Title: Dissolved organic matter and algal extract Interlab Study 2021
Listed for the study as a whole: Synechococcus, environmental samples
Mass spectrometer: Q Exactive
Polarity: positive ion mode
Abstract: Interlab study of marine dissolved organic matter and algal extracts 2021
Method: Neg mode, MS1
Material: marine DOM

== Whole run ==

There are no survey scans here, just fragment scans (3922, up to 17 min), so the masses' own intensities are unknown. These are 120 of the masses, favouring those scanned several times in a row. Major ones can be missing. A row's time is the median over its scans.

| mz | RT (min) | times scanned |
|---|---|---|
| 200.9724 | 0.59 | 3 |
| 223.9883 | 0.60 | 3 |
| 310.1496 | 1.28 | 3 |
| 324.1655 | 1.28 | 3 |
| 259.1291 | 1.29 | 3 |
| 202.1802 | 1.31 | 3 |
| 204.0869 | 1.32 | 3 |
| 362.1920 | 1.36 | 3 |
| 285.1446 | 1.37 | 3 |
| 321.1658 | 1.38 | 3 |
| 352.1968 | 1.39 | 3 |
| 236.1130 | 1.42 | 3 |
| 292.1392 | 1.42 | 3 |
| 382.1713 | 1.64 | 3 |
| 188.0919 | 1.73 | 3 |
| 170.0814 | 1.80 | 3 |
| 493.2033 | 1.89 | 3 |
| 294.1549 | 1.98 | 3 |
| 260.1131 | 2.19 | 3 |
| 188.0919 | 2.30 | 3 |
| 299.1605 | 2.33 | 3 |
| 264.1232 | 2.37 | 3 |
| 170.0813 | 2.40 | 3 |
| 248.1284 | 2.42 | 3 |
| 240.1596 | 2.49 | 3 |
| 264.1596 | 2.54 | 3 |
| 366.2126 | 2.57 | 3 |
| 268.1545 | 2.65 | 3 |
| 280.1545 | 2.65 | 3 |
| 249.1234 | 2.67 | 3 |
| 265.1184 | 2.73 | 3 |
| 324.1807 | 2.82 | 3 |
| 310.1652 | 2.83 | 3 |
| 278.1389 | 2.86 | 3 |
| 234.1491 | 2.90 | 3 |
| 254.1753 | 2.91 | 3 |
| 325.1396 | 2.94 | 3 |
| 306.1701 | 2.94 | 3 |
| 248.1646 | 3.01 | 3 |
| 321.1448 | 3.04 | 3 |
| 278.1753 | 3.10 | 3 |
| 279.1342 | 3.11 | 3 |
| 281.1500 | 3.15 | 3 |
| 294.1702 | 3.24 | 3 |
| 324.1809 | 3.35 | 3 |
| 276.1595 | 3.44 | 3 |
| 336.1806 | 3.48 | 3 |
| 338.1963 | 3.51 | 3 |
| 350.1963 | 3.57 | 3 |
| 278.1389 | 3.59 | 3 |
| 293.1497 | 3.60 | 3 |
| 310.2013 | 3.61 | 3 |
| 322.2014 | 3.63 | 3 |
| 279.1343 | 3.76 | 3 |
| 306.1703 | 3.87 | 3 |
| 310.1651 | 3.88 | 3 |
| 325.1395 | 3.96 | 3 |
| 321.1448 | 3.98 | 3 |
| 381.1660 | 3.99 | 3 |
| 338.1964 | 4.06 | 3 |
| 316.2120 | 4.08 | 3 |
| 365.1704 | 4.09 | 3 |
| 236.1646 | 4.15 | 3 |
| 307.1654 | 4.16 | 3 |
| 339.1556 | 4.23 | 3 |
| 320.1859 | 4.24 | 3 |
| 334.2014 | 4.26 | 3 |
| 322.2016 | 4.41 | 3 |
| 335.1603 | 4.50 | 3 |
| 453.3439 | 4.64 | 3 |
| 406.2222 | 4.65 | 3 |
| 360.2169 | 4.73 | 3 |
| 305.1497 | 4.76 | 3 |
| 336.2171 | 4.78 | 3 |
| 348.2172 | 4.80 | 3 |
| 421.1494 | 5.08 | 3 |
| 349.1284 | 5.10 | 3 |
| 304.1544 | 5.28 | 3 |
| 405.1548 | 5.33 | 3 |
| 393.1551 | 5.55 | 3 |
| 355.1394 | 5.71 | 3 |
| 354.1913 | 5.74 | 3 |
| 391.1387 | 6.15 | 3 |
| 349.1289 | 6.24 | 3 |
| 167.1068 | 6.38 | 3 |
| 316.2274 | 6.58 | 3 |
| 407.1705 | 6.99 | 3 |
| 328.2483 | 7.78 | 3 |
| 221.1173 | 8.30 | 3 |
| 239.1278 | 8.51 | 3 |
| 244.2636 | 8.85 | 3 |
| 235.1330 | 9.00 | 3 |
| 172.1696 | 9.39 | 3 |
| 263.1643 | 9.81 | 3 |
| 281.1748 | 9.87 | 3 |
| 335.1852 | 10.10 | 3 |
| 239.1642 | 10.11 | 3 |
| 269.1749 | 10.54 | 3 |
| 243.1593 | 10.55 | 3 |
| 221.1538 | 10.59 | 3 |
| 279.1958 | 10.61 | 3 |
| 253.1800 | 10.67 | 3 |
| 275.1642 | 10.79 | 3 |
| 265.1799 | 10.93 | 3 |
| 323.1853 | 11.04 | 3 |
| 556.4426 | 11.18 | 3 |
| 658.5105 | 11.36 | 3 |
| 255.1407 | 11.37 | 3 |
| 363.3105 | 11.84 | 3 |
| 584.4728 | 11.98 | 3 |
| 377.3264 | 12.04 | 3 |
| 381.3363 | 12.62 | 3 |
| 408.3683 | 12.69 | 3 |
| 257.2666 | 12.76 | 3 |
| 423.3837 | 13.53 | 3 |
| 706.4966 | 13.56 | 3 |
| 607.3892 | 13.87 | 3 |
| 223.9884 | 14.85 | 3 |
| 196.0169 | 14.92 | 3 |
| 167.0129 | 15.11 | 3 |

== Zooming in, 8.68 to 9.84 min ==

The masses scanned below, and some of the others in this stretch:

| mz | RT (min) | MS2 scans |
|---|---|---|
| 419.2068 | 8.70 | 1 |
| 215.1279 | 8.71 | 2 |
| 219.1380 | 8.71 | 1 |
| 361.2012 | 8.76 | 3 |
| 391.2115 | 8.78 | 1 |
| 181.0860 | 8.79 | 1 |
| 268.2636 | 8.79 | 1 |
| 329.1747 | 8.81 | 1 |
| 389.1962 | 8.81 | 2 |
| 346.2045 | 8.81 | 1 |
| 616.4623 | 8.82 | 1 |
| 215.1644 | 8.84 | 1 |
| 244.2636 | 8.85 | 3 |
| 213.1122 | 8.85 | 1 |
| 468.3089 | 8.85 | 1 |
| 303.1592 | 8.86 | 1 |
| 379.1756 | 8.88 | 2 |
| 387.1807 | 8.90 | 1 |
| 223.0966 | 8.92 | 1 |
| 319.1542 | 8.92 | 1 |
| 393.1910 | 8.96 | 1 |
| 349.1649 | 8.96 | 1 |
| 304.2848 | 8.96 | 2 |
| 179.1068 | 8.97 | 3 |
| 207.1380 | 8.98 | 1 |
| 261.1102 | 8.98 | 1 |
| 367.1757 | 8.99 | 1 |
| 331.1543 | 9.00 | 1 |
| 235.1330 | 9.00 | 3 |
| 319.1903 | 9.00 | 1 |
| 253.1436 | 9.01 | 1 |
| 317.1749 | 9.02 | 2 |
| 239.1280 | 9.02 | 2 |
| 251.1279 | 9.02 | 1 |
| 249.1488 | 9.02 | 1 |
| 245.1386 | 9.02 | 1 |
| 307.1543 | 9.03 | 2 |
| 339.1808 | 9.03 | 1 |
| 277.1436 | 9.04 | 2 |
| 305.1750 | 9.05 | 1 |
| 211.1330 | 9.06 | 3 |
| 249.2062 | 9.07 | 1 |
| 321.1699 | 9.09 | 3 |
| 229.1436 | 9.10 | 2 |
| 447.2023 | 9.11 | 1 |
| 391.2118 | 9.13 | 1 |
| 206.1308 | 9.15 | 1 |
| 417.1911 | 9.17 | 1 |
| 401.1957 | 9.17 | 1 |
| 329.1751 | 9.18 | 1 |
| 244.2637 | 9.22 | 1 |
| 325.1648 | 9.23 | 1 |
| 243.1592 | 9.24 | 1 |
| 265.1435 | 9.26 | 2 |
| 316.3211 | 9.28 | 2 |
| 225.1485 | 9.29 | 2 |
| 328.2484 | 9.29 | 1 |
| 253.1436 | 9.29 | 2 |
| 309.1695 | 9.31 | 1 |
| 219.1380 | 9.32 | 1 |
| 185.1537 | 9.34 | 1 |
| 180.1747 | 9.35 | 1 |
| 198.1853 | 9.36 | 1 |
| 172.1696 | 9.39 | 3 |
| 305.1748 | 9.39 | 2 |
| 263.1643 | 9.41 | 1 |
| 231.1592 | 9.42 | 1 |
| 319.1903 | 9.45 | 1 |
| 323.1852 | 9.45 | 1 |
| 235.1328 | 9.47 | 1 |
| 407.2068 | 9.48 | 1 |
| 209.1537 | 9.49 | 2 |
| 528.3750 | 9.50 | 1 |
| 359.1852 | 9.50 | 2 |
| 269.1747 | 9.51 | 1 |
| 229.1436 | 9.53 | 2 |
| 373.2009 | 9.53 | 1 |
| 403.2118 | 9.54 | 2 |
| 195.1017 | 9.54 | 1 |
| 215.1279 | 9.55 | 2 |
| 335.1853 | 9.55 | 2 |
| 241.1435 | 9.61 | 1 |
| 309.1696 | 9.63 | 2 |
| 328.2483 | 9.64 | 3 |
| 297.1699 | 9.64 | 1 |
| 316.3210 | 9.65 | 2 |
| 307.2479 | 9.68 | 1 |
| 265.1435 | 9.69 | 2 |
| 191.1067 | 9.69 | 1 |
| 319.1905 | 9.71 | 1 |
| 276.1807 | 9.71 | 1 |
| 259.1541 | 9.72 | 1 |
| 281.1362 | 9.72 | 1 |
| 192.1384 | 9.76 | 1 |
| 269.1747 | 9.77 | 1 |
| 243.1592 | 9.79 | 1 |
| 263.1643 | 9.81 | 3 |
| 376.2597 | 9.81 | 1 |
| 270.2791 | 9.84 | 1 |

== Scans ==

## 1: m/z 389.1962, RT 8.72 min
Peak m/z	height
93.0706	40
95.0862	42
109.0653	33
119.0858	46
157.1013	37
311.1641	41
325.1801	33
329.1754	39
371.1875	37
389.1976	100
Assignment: The ion is C22H29O6+.
Peak formulas, by exact mass:
93.0706 = C7H9+
95.0862 = C7H11+
109.0653 = C7H9O+
119.0858 = C9H11+
157.1013 = C12H13+
311.1641 = C20H23O3+
325.1801 = C21H25O3+
329.1754 = C20H25O4+
371.1875 = C22H27O5+
389.1976 = C22H29O6+ (precursor)

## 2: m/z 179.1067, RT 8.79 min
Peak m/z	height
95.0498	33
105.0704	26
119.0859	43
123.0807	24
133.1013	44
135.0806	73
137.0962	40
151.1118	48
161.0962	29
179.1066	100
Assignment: The ion is C11H15O2+.
Peak formulas, by exact mass:
95.0498 = C6H7O+
105.0704 = C8H9+
119.0859 = C9H11+
135.0806 = C9H11O+
137.0962 = C9H13O+
151.1118 = C10H15O+
161.0962 = C11H13O+
179.1066 = C11H15O2+ (precursor)

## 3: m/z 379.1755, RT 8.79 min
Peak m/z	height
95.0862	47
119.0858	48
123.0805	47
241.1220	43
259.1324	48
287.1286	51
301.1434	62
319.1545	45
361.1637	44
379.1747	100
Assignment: C20H27O7+; most likely C20H26O7 as [M+H]+. No structure assigned.
Peak formulas, by exact mass:
95.0862 = C7H11+
119.0858 = C9H11+
287.1286 = C17H19O4+
301.1434 = C18H21O4+
319.1545 = C18H23O5+
379.1747 = C20H27O7+ (precursor)

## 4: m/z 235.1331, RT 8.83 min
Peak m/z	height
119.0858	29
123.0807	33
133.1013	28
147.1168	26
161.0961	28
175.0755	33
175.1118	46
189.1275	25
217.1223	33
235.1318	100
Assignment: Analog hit: artemisinin | CC1CCC2C(C)C(=O)OC3OC4(C)CCC1C32OO4 | [M+H-H2O]+ | delta -30.0106 | -CH2O. That gives C14H19O3+. The formula is firmer than the structure.
Peak formulas, by exact mass:
119.0858 = C9H11+
147.1168 = C11H15+
161.0961 = C11H13O+
175.1118 = C12H15O+
189.1275 = C13H17O+
217.1223 = C14H17O2+
235.1318 = C14H19O3+ (precursor)

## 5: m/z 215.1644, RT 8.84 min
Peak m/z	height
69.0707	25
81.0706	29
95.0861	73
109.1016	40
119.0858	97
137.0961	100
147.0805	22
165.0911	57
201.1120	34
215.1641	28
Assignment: C12H23O3+; most likely C12H22O3 as [M+H]+. No structure assigned.
Peak formulas, by exact mass:
69.0707 = C5H9+
81.0706 = C6H9+
95.0861 = C7H11+
109.1016 = C8H13+
119.0858 = C9H11+
137.0961 = C9H13O+
215.1641 = C12H23O3+ (precursor)

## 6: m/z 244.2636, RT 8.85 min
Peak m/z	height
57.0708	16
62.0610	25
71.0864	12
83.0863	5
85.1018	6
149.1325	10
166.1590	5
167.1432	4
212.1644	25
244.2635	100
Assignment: C15H34NO+; most likely C15H33NO as [M+H]+. No structure assigned.
Peak formulas, by exact mass:
57.0708 = C4H9+
62.0610 = C2H8NO+
71.0864 = C5H11+
83.0863 = C6H11+
85.1018 = C6H13+
244.2635 = C15H34NO+ (precursor)

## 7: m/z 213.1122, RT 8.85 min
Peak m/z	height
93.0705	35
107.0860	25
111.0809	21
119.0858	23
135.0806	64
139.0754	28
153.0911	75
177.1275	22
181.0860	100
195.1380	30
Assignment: The ion is C11H17O4+.
Peak formulas, by exact mass:
93.0705 = C7H9+
107.0860 = C8H11+
111.0809 = C7H11O+
119.0858 = C9H11+
135.0806 = C9H11O+
139.0754 = C8H11O2+
153.0911 = C9H13O2+
181.0860 = C10H13O3+

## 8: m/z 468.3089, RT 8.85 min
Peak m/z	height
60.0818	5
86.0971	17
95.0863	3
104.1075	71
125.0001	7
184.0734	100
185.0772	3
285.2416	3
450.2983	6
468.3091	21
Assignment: LPC 14:0, C22H46NO7P, [M+H]+; lysophosphatidylcholine by its class-specific fragments. The spectrum gives chain length, not branching or attachment site.
Peak formulas, by exact mass:
60.0818 = C3H10N+
86.0971 = C5H12N+
104.1075 = C5H14NO+
125.0001 = C2H6O4P+
184.0734 = C5H15NO4P+
450.2983 = C22H45NO6P+
468.3091 = C22H47NO7P+ (precursor)

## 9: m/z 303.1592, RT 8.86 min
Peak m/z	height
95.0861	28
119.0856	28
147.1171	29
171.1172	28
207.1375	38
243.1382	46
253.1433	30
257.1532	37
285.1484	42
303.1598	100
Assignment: The ion is C18H23O4+.
Candidates for C18H22O4 [M+H]+, with the chance of each:
CC(C=CC=C(C)C(=O)O)=CC=CC=C(C)C=C(C)C(=O)O, p=6%
COC(=O)C1(C)C2C=CC3C2C2C1C=CC2C3(C)C(=O)OC, p=4%
not listed, p=90%
Peak formulas, by exact mass:
95.0861 = C7H11+
119.0856 = C9H11+
147.1171 = C11H15+
171.1172 = C13H15+
243.1382 = C16H19O2+
253.1433 = C14H21O4+
285.1484 = C18H21O3+
303.1598 = C18H23O4+ (precursor)

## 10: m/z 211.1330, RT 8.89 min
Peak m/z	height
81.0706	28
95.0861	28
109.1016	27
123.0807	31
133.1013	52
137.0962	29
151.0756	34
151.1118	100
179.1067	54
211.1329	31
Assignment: The ion is C12H19O3+.
Peak formulas, by exact mass:
81.0706 = C6H9+
95.0861 = C7H11+
109.1016 = C8H13+
137.0962 = C9H13O+
151.0756 = C9H11O2+
151.1118 = C10H15O+
179.1067 = C11H15O2+
211.1329 = C12H19O3+ (precursor)

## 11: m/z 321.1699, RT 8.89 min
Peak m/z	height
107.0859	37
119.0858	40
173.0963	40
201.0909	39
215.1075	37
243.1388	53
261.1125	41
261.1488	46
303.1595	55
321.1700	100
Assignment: C18H25O5+; most likely C18H24O5 as [M+H]+. No structure assigned.
Peak formulas, by exact mass:
107.0859 = C8H11+
119.0858 = C9H11+
173.0963 = C12H13O+
201.0909 = C13H13O2+
215.1075 = C14H15O2+
243.1388 = C16H19O2+
261.1125 = C15H17O4+
261.1488 = C16H21O3+
303.1595 = C18H23O4+
321.1700 = C18H25O5+ (precursor)

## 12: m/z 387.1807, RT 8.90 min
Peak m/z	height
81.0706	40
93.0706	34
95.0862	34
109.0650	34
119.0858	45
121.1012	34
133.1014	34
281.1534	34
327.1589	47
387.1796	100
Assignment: The ion is C22H27O6+.
Peak formulas, by exact mass:
81.0706 = C6H9+
93.0706 = C7H9+
95.0862 = C7H11+
109.0650 = C7H9O+
119.0858 = C9H11+
387.1796 = C22H27O6+ (precursor)

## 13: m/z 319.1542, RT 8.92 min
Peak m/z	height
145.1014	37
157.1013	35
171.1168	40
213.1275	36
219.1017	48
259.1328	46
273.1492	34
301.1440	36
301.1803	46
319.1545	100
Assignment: The ion is C18H23O5+.
Peak formulas, by exact mass:
145.1014 = C11H13+
157.1013 = C12H13+
171.1168 = C13H15+
213.1275 = C15H17O+
219.1017 = C13H15O3+
259.1328 = C16H19O3+
273.1492 = C17H21O3+
301.1440 = C18H21O4+
319.1545 = C18H23O5+ (precursor)

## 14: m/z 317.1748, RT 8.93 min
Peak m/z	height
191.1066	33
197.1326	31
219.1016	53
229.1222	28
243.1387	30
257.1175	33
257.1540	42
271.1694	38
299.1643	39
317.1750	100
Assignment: The ion is C19H25O4+.
Peak formulas, by exact mass:
191.1066 = C12H15O2+
197.1326 = C15H17+
219.1016 = C13H15O3+
229.1222 = C15H17O2+
243.1387 = C16H19O2+
257.1175 = C16H17O3+
257.1540 = C17H21O2+
271.1694 = C18H23O2+
299.1643 = C19H23O3+
317.1750 = C19H25O4+ (precursor)

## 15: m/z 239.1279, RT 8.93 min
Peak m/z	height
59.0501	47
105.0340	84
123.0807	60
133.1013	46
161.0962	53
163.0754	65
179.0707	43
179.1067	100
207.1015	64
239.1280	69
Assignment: C13H19O4+; most likely C13H18O4 as [M+H]+. No structure assigned.
Peak formulas, by exact mass:
59.0501 = C3H7O+
105.0340 = C7H5O+
161.0962 = C11H13O+
163.0754 = C10H11O2+
179.0707 = C10H11O3+
179.1067 = C11H15O2+
207.1015 = C12H15O3+
239.1280 = C13H19O4+ (precursor)

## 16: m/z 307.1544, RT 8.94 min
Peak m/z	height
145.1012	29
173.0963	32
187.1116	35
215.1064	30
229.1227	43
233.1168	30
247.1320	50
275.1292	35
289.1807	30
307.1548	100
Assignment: The ion is C17H23O5+.
Peak formulas, by exact mass:
145.1012 = C11H13+
173.0963 = C12H13O+
187.1116 = C13H15O+
215.1064 = C14H15O2+
229.1227 = C15H17O2+
275.1292 = C16H19O4+
307.1548 = C17H23O5+ (precursor)

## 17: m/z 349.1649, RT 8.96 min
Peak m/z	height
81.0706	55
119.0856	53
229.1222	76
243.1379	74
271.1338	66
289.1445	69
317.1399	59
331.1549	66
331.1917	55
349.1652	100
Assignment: C19H25O6+; most likely C19H24O6 as [M+H]+. No structure assigned.
Peak formulas, by exact mass:
81.0706 = C6H9+
119.0856 = C9H11+
229.1222 = C15H17O2+
243.1379 = C16H19O2+
271.1338 = C17H19O3+
289.1445 = C17H21O4+
317.1399 = C18H21O5+
331.1549 = C19H23O5+
349.1652 = C19H25O6+ (precursor)

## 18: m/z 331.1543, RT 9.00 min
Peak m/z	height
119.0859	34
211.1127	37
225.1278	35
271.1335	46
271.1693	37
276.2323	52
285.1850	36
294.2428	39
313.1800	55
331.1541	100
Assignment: C19H23O5+; most likely C19H22O5 as [M+H]+. No structure assigned.
Peak formulas, by exact mass:
119.0859 = C9H11+
211.1127 = C15H15O+
225.1278 = C16H17O+
271.1335 = C17H19O3+
331.1541 = C19H23O5+ (precursor)

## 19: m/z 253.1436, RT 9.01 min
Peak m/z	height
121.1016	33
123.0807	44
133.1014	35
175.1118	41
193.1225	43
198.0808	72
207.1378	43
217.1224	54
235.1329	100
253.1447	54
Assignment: The ion is C14H21O4+.
Peak formulas, by exact mass:
175.1118 = C12H15O+
193.1225 = C12H17O2+
207.1378 = C13H19O2+
217.1224 = C14H17O2+
235.1329 = C14H19O3+
253.1447 = C14H21O4+ (precursor)

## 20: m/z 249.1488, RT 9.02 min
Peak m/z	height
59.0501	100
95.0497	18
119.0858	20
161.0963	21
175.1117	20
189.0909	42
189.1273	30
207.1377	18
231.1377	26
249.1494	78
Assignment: C15H21O3+; most likely C15H20O3 as [M+H]+. No structure assigned.
Peak formulas, by exact mass:
59.0501 = C3H7O+
95.0497 = C6H7O+
119.0858 = C9H11+
161.0963 = C11H13O+
175.1117 = C12H15O+
189.0909 = C12H13O2+
189.1273 = C13H17O+
207.1377 = C13H19O2+
231.1377 = C15H19O2+
249.1494 = C15H21O3+ (precursor)

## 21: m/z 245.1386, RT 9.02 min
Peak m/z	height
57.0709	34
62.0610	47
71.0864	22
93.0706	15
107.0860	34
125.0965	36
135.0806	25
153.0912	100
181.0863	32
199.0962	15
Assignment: C12H21O5+; most likely C12H20O5 as [M+H]+. No structure assigned.
Peak formulas, by exact mass:
57.0709 = C4H9+
71.0864 = C5H11+
93.0706 = C7H9+
107.0860 = C8H11+
125.0965 = C8H13O+
135.0806 = C9H11O+
153.0912 = C9H13O2+
181.0863 = C10H13O3+
199.0962 = C10H15O4+

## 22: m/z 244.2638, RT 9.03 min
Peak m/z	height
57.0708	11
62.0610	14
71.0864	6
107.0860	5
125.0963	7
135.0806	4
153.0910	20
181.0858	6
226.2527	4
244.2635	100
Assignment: The ion is C15H34NO+.

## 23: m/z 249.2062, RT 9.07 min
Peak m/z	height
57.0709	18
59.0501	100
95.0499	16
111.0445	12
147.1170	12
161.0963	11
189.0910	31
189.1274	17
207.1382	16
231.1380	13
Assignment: C13H29O4+; most likely C13H28O4 as [M+H]+. No structure assigned. Class: Organooxygen compounds.
Peak formulas, by exact mass:
57.0709 = C4H9+
59.0501 = C3H7O+
95.0499 = C6H7O+
147.1170 = C11H15+

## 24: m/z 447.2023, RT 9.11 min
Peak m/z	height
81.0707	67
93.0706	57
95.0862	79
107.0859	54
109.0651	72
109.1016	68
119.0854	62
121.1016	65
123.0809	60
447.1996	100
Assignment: The ion is C24H31O8+.
Peak formulas, by exact mass:
81.0707 = C6H9+
93.0706 = C7H9+
95.0862 = C7H11+
107.0859 = C8H11+
109.0651 = C7H9O+
109.1016 = C8H13+
119.0854 = C9H11+
447.1996 = C24H31O8+ (precursor)

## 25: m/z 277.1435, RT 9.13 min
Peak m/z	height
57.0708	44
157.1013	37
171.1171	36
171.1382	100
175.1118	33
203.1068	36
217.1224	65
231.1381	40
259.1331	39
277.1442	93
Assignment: The ion is C16H21O4+.
Peak formulas, by exact mass:
57.0708 = C4H9+
157.1013 = C12H13+
171.1171 = C13H15+
175.1118 = C12H15O+
203.1068 = C13H15O2+
217.1224 = C14H17O2+
231.1381 = C15H19O2+
259.1331 = C16H19O3+
277.1442 = C16H21O4+ (precursor)

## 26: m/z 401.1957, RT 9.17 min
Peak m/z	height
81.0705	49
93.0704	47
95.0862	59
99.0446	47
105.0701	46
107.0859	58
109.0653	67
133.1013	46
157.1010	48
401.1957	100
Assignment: The ion is C23H29O6+.
Peak formulas, by exact mass:
81.0705 = C6H9+
93.0704 = C7H9+
95.0862 = C7H11+
99.0446 = C5H7O2+
105.0701 = C8H9+
107.0859 = C8H11+
109.0653 = C7H9O+
157.1010 = C12H13+
401.1957 = C23H29O6+ (precursor)

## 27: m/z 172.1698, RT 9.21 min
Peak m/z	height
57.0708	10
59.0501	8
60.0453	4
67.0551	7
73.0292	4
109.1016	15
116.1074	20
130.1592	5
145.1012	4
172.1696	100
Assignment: C10H22NO+; most likely C10H21NO as [M+H]+. No structure assigned.
Candidates for C10H21NO [M+H]+, with the chance of each:
N,N-Dibutylacetamide, CCCCN(CCCC)C(C)=O, p=10%
not listed, p=90%
Peak formulas, by exact mass:
57.0708 = C4H9+
59.0501 = C3H7O+
60.0453 = C2H6NO+
67.0551 = C5H7+
109.1016 = C8H13+
116.1074 = C6H14NO+
130.1592 = C8H20N+
172.1696 = C10H22NO+ (precursor)

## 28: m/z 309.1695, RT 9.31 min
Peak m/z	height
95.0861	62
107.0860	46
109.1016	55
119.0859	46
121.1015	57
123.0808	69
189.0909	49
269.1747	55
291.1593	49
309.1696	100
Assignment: The ion is C17H25O5+.
Peak formulas, by exact mass:
95.0861 = C7H11+
107.0860 = C8H11+
109.1016 = C8H13+
119.0859 = C9H11+
189.0909 = C12H13O2+
291.1593 = C17H23O4+
309.1696 = C17H25O5+ (precursor)

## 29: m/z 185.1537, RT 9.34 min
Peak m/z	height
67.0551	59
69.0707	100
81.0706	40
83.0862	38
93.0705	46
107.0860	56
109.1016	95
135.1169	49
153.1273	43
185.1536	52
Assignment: C11H21O2+; most likely C11H20O2 as [M+H]+. No structure assigned.
Peak formulas, by exact mass:
67.0551 = C5H7+
69.0707 = C5H9+
81.0706 = C6H9+
83.0862 = C6H11+
93.0705 = C7H9+
107.0860 = C8H11+
109.1016 = C8H13+
135.1169 = C10H15+
153.1273 = C10H17O+
185.1536 = C11H21O2+ (precursor)

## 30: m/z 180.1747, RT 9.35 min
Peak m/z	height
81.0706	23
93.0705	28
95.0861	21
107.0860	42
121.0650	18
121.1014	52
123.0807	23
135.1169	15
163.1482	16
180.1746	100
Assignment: The ion is C12H22N+.
Peak formulas, by exact mass:
81.0706 = C6H9+
93.0705 = C7H9+
95.0861 = C7H11+
107.0860 = C8H11+
135.1169 = C10H15+
163.1482 = C12H19+
180.1746 = C12H22N+ (precursor)

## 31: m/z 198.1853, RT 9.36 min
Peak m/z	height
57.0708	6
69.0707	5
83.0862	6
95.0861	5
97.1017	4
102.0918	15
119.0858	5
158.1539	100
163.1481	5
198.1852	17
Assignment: The ion is C12H24NO+.
Peak formulas, by exact mass:
57.0708 = C4H9+
69.0707 = C5H9+
83.0862 = C6H11+
95.0861 = C7H11+
97.1017 = C7H13+
158.1539 = C9H20NO+
163.1481 = C12H19+
198.1852 = C12H24NO+ (precursor)

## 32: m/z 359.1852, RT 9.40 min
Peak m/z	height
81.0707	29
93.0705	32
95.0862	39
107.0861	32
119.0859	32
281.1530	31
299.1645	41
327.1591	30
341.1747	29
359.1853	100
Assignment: The ion is C21H27O5+.
Peak formulas, by exact mass:
81.0707 = C6H9+
93.0705 = C7H9+
95.0862 = C7H11+
107.0861 = C8H11+
119.0859 = C9H11+
299.1645 = C19H23O3+
327.1591 = C20H23O4+
341.1747 = C21H25O4+
359.1853 = C21H27O5+ (precursor)

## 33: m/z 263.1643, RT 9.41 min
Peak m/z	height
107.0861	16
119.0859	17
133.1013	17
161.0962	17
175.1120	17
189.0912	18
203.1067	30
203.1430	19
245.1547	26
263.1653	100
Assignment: The ion is C16H23O3+.
Peak formulas, by exact mass:
107.0861 = C8H11+
119.0859 = C9H11+
161.0962 = C11H13O+
175.1120 = C12H15O+
189.0912 = C12H13O2+
203.1067 = C13H15O2+
203.1430 = C14H19O+
245.1547 = C16H21O2+
263.1653 = C16H23O3+ (precursor)

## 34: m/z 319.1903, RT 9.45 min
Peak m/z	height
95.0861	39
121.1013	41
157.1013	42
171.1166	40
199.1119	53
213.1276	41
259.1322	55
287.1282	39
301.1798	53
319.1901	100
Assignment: The ion is C19H27O4+.
Peak formulas, by exact mass:
95.0861 = C7H11+
157.1013 = C12H13+
171.1166 = C13H15+
199.1119 = C14H15O+
213.1276 = C15H17O+
301.1798 = C19H25O3+
319.1901 = C19H27O4+ (precursor)

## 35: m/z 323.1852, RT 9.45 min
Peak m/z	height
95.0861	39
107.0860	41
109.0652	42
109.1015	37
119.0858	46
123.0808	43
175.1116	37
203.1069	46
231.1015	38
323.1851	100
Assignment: The ion is C18H27O5+.
Peak formulas, by exact mass:
95.0861 = C7H11+
107.0860 = C8H11+
109.0652 = C7H9O+
109.1015 = C8H13+
119.0858 = C9H11+
175.1116 = C12H15O+
203.1069 = C13H15O2+
323.1851 = C18H27O5+ (precursor)

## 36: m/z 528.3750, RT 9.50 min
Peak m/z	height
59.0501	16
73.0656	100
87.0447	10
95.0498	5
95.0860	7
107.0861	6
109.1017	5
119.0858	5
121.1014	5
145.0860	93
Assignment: C25H54NO10+; most likely C25H50O10 as [M+NH4]+. No structure assigned.
Peak formulas, by exact mass:
59.0501 = C3H7O+
73.0656 = C4H9O+
87.0447 = C4H7O2+
95.0498 = C6H7O+
95.0860 = C7H11+
107.0861 = C8H11+
109.1017 = C8H13+
119.0858 = C9H11+
145.0860 = C7H13O3+

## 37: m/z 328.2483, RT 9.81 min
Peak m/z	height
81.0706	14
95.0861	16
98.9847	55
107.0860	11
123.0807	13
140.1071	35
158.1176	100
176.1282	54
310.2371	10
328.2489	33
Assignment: [M+H]+ of C18H33NO4; a weak lead is CC(C)CC1NC(=O)CCCCCCCC(C)OC(=O)CC1O or something close to it.
Peak formulas, by exact mass:
81.0706 = C6H9+
95.0861 = C7H11+
107.0860 = C8H11+
140.1071 = C8H14NO+
158.1176 = C8H16NO2+
176.1282 = C8H18NO3+
328.2489 = C18H34NO4+ (precursor)

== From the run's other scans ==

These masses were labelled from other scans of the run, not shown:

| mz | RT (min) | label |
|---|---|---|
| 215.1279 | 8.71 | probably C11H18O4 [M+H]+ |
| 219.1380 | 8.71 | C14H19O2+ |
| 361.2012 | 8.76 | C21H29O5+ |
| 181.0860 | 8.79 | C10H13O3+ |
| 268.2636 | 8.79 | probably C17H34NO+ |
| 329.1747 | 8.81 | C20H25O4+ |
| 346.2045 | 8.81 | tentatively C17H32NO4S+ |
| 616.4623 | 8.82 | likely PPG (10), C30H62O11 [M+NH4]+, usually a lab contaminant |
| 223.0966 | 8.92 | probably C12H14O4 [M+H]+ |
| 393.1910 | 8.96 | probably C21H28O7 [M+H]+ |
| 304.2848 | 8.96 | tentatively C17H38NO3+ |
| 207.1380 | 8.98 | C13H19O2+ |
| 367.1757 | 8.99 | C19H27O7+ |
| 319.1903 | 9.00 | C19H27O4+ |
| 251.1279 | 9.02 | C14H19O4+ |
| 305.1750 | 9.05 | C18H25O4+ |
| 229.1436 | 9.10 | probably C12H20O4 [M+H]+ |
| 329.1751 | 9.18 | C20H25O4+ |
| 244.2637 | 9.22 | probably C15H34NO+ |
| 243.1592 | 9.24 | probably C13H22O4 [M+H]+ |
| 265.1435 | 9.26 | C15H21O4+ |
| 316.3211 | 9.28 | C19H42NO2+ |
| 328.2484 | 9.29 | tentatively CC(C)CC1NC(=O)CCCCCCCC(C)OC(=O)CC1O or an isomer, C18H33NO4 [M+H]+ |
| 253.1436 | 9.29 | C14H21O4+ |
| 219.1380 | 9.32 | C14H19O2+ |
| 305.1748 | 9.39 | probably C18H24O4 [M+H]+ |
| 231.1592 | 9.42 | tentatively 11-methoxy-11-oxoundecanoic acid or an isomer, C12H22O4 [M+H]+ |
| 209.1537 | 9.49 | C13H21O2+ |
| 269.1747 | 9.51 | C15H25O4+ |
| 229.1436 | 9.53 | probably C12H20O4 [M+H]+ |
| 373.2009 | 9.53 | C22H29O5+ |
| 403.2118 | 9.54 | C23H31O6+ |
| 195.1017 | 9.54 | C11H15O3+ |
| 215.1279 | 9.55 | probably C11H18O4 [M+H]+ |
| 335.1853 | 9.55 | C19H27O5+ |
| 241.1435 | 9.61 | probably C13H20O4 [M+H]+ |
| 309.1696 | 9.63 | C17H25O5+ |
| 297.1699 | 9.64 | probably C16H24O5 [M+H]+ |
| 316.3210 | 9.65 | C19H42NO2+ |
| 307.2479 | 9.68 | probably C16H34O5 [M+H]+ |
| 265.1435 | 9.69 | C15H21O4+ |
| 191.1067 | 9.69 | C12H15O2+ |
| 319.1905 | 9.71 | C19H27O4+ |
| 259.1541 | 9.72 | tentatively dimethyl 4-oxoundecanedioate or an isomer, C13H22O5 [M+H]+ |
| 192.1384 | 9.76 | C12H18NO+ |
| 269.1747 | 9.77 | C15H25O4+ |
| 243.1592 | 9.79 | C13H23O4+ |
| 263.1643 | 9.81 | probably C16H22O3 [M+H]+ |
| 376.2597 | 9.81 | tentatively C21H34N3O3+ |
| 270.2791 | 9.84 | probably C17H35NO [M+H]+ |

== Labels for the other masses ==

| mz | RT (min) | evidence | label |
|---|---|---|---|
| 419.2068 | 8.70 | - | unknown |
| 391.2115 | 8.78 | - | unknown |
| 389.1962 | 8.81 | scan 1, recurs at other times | C22H29O6+ (perhaps background, or a peak's tail) |
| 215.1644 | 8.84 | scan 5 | probably C12H22O3 [M+H]+ |
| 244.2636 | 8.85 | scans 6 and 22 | probably C15H33NO [M+H]+ |
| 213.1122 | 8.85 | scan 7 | C11H17O4+ |
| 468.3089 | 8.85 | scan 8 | LPC 14:0, C22H46NO7P [M+H]+ |
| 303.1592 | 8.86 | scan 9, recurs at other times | C18H23O4+ (perhaps background, or a peak's tail) |
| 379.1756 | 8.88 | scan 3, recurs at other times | probably C20H26O7 [M+H]+ (perhaps background, or a peak's tail) |
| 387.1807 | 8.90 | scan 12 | C22H27O6+ |
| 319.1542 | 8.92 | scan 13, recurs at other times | C18H23O5+ (perhaps background, or a peak's tail) |
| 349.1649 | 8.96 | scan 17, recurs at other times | probably C19H24O6 [M+H]+ (perhaps background, or a peak's tail) |
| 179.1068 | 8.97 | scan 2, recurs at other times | C11H15O2+ (perhaps background, or a peak's tail) |
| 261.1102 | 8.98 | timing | probably [M+Na]+ of the molecule that gives 239.1280 (C13H18O4) |
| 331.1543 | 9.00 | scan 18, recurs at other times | probably C19H22O5 [M+H]+ (perhaps background, or a peak's tail) |
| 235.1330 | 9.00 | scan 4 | C14H19O3+ |
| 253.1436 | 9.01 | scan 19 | C14H21O4+ |
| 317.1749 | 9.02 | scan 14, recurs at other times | C19H25O4+ (perhaps background, or a peak's tail) |
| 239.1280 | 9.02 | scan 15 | probably C13H18O4 [M+H]+ |
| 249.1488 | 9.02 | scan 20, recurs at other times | probably C15H20O3 [M+H]+ (perhaps background, or a peak's tail) |
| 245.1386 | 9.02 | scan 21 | probably C12H20O5 [M+H]+ |
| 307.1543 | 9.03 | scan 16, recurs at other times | C17H23O5+ (perhaps background, or a peak's tail) |
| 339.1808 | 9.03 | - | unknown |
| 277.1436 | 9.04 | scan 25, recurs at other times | C16H21O4+ (perhaps background, or a peak's tail) |
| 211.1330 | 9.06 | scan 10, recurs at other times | C12H19O3+ (perhaps background, or a peak's tail) |
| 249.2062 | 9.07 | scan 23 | probably C13H28O4 [M+H]+ |
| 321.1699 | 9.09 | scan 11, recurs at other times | probably C18H24O5 [M+H]+ (perhaps background, or a peak's tail) |
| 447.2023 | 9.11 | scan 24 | C24H31O8+ |
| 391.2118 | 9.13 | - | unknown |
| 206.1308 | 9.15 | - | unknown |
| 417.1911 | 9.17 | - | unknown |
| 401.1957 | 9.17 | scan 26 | C23H29O6+ |
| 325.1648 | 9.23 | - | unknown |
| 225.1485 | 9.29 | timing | probably [M+H-H2O]+ of the molecule that gives 243.1592 (C13H22O4) |
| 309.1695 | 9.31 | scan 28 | C17H25O5+ |
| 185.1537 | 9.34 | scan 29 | probably C11H20O2 [M+H]+ |
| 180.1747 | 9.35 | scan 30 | C12H22N+ |
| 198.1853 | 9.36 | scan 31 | C12H24NO+ |
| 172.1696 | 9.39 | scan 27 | probably C10H21NO [M+H]+ |
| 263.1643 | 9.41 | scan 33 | C16H23O3+ |
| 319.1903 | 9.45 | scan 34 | C19H27O4+ |
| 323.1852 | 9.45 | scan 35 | C18H27O5+ |
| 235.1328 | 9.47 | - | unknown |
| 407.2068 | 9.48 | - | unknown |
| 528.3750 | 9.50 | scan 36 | probably C25H50O10 [M+NH4]+ |
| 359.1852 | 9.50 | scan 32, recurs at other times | C21H27O5+ (perhaps background, or a peak's tail) |
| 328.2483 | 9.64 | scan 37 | tentatively CC(C)CC1NC(=O)CCCCCCCC(C)OC(=O)CC1O or an isomer, C18H33NO4 [M+H]+ |
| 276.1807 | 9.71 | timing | probably [M+NH4]+ of the molecule that gives 259.1541 (tentatively dimethyl 4-oxoundecanedioate or an isomer) |
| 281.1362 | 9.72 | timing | probably [M+Na]+ of the molecule that gives 259.1541 (tentatively dimethyl 4-oxoundecanedioate or an isomer) |

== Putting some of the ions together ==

- At 9.02 min, 2 masses probably come from one molecule, C13H18O4: 239.1280 [M+H]+ and 261.1102 [M+Na]+.
- At 9.24 min, 2 masses probably come from one molecule, C13H22O4: 243.1592 [M+H]+ and 225.1485 [M+H-H2O]+.
- At 9.72 min, 3 masses probably come from one molecule, tentatively dimethyl 4-oxoundecanedioate or an isomer (C13H22O5): 259.1541 [M+H]+, 281.1362 [M+Na]+ and 276.1807 [M+NH4]+.